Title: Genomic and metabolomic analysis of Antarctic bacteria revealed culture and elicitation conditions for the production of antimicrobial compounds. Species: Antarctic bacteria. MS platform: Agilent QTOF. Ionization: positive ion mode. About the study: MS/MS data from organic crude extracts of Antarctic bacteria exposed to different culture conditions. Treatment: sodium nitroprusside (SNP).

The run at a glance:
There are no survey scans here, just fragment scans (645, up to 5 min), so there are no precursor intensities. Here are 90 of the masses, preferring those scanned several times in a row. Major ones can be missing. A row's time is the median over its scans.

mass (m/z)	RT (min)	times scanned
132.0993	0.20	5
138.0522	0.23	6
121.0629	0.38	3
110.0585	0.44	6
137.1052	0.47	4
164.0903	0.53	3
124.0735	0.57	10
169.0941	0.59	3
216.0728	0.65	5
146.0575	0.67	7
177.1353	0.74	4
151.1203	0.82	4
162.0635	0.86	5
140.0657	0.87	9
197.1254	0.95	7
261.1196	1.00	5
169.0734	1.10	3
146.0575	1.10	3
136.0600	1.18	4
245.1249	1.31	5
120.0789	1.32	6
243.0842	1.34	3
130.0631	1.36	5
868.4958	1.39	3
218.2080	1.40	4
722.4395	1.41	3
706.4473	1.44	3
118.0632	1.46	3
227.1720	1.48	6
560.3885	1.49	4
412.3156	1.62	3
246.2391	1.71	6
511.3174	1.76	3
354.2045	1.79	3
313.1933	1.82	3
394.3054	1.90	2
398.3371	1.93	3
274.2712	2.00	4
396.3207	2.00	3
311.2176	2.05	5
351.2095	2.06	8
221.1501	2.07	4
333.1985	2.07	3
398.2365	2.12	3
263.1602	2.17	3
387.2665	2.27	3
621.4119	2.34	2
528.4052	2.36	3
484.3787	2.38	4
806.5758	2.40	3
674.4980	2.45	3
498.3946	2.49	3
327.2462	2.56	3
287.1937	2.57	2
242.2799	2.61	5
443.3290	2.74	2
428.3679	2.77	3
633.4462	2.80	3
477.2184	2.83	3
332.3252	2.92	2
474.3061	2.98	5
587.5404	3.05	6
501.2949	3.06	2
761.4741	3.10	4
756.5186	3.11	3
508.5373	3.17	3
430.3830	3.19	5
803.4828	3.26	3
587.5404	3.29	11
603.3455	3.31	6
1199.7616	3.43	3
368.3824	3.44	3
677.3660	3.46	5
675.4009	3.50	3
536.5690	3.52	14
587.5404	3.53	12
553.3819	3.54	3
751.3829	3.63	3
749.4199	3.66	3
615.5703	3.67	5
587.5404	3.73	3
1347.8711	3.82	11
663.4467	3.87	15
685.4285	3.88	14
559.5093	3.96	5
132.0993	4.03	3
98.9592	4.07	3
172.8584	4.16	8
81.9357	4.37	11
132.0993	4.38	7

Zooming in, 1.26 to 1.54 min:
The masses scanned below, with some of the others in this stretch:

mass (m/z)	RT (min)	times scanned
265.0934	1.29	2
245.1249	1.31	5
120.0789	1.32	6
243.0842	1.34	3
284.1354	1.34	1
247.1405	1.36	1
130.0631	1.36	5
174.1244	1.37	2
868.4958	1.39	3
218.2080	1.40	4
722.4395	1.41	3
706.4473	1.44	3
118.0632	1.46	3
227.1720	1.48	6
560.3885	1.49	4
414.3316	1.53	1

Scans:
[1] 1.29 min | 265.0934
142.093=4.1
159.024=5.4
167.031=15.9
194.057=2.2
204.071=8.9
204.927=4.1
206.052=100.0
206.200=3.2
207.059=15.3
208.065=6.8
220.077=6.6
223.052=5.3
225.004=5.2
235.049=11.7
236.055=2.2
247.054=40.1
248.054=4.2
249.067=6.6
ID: Best ion formula, uncertain: C16H13N2O2+. A better scan would help confirm this.

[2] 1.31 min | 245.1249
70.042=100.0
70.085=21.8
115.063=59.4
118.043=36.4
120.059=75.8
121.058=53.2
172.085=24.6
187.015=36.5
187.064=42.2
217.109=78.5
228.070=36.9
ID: The ion is C14H17N2O2+. A better scan would help confirm this.

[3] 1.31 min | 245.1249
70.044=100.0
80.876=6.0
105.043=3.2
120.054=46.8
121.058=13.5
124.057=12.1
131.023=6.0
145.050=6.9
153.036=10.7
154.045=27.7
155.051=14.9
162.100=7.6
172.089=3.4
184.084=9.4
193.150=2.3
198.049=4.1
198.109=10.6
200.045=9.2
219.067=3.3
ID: Best ion formula, uncertain: C14H17N2O2+. A better scan would help confirm this. Much of the strong signal is not assigned to this ion.

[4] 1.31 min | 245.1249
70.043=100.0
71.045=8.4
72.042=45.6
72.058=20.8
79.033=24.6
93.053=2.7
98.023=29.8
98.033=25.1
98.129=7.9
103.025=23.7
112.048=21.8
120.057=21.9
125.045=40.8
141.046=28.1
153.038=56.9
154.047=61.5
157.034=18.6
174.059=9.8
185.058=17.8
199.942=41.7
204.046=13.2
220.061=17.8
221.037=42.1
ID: The ion is C14H17N2O2+. A better scan would help confirm this. Much of the strong signal is not assigned to this ion.

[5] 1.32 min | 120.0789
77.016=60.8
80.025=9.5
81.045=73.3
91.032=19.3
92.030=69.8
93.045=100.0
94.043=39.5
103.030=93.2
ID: Best ion formula, uncertain: C6H11NNa+. Another ion of the same compound would help confirm this. Much of the strong signal is not assigned to this ion.

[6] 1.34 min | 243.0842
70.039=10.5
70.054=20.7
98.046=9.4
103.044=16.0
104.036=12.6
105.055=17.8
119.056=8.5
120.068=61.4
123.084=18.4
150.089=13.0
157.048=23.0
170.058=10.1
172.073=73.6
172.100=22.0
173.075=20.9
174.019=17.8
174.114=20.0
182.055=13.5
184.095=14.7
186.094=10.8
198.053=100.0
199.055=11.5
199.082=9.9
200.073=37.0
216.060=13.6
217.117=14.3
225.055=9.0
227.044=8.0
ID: [M+H]+ of C12H10N4O2; best candidate, uncertain: lumichrome, Cc1cc2nc3[nH]c(=O)[nH]c(=O)c3nc2cc1C. A better scan would help confirm this. (p = 0.51).
Possible structures for C12H10N4O2 [M+H]+ (probability):
- lumichrome, Cc1cc2nc3[nH]c(=O)[nH]c(=O)c3nc2cc1C (0.51)
- none of these (0.49)
Annotated peaks:
- 170.058 = C11H8NO+ (loss of CH3N3O)

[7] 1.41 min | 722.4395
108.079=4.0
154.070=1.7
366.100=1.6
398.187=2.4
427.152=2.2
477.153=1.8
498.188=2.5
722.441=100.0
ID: Best ion formula, uncertain: C39H64NO11+. A better scan would help confirm this.

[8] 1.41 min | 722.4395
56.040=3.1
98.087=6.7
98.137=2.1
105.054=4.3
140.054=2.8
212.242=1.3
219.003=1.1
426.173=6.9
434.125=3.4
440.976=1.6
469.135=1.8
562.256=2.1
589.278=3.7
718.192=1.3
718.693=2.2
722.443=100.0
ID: Best ion formula, uncertain: C39H64NO11+. A better scan would help confirm this.

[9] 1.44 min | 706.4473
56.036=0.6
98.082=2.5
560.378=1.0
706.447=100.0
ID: Best ion formula, uncertain: C39H64NO10+. A better scan would help confirm this.

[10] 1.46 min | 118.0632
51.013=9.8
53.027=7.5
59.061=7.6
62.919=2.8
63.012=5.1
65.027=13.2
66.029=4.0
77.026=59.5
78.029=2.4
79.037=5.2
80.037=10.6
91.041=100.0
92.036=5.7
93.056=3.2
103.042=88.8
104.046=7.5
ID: Small ions: 59.061 C2H7N2+.

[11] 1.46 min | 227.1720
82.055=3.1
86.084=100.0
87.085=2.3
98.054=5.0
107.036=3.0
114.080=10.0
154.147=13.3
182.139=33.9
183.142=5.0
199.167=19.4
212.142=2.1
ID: Best ion formula, uncertain: C12H23N2O2+. A better scan would help confirm this. (p = 0.70).
Possible structures for C12H22N2O2 [M+H]+ (probability):
- Cyclo-(Leu-Ile), CCC(C)C1N=C(O)C(CC(C)C)N=C1O (0.09)
- Cyclo(L-leucyl-leucyl), CC(C)CC1NC(=O)C(CC(C)C)NC1=O (0.04)
- none of these (0.87)

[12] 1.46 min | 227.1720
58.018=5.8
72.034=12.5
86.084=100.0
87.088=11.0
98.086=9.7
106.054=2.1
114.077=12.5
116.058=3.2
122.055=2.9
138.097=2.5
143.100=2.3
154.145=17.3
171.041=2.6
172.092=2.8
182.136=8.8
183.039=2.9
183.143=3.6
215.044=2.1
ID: Best ion formula, uncertain: C12H23N2O2+. A better scan would help confirm this. (p = 0.69)

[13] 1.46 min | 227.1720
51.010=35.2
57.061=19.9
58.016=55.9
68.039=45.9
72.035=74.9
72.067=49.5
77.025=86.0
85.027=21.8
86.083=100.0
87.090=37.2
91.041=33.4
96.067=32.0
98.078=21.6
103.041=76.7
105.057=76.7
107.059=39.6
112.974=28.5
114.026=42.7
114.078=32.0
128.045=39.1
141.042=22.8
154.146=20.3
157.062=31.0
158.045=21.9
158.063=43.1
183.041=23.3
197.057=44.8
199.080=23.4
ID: Best ion formula, uncertain: C12H23N2O2+. A better scan would help confirm this. (p = 0.77).
Annotated peaks:
- 85.027 = C4H5O2+
- 87.090 = C4H11N2+
- 107.059 = C6H7N2+

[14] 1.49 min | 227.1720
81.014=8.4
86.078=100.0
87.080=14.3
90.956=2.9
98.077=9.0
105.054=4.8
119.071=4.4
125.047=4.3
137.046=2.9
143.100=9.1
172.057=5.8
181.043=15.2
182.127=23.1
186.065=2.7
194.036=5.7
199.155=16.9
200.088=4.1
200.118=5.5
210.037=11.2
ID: Best ion formula, uncertain: C12H23N2O2+. A better scan would help confirm this.

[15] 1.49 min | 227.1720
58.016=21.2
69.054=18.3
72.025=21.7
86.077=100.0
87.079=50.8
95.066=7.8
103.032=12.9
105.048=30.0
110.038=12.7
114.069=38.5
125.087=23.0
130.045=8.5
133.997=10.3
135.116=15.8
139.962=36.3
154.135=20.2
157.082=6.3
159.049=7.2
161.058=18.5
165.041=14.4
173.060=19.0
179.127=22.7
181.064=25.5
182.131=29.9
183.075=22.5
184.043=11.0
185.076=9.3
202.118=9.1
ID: Best ion formula, uncertain: C12H23N2O2+. A better scan would help confirm this. Much of the strong signal is not assigned to this ion.

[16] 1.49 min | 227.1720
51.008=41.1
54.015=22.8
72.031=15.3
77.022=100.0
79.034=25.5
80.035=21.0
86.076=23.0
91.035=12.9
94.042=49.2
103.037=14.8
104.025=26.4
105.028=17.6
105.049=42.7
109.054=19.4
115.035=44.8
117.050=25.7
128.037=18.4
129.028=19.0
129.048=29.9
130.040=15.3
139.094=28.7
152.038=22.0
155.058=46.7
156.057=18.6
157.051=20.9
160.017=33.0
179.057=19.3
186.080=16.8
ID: Best ion formula, uncertain: C12H23N2O2+. A better scan would help confirm this. Much of the strong signal is not assigned to this ion.

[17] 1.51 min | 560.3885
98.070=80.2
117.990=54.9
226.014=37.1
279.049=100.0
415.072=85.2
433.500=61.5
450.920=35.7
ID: Best ion formula, uncertain: C33H54NO6+. A better scan would help confirm this.

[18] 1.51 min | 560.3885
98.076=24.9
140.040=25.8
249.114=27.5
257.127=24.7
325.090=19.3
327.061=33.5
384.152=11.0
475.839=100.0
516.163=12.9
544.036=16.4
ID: Best ion formula, uncertain: C33H54NO6+. A better scan would help confirm this.

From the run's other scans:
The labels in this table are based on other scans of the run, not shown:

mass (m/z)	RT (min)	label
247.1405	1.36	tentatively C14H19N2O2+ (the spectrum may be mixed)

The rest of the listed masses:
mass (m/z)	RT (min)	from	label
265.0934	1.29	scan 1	tentatively C16H13N2O2+
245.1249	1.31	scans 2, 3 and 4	probably C14H17N2O2+
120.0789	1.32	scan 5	tentatively C6H11NNa+ (the spectrum may be mixed)
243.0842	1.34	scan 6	tentatively lumichrome, C12H10N4O2 [M+H]+
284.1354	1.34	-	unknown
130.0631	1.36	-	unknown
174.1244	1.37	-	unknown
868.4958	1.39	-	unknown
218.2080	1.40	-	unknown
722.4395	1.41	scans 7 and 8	tentatively C39H64NO11+
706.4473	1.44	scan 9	tentatively C39H64NO10+
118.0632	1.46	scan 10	unknown
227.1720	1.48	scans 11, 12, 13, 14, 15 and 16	tentatively C12H23N2O2+
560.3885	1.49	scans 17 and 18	tentatively C33H54NO6+
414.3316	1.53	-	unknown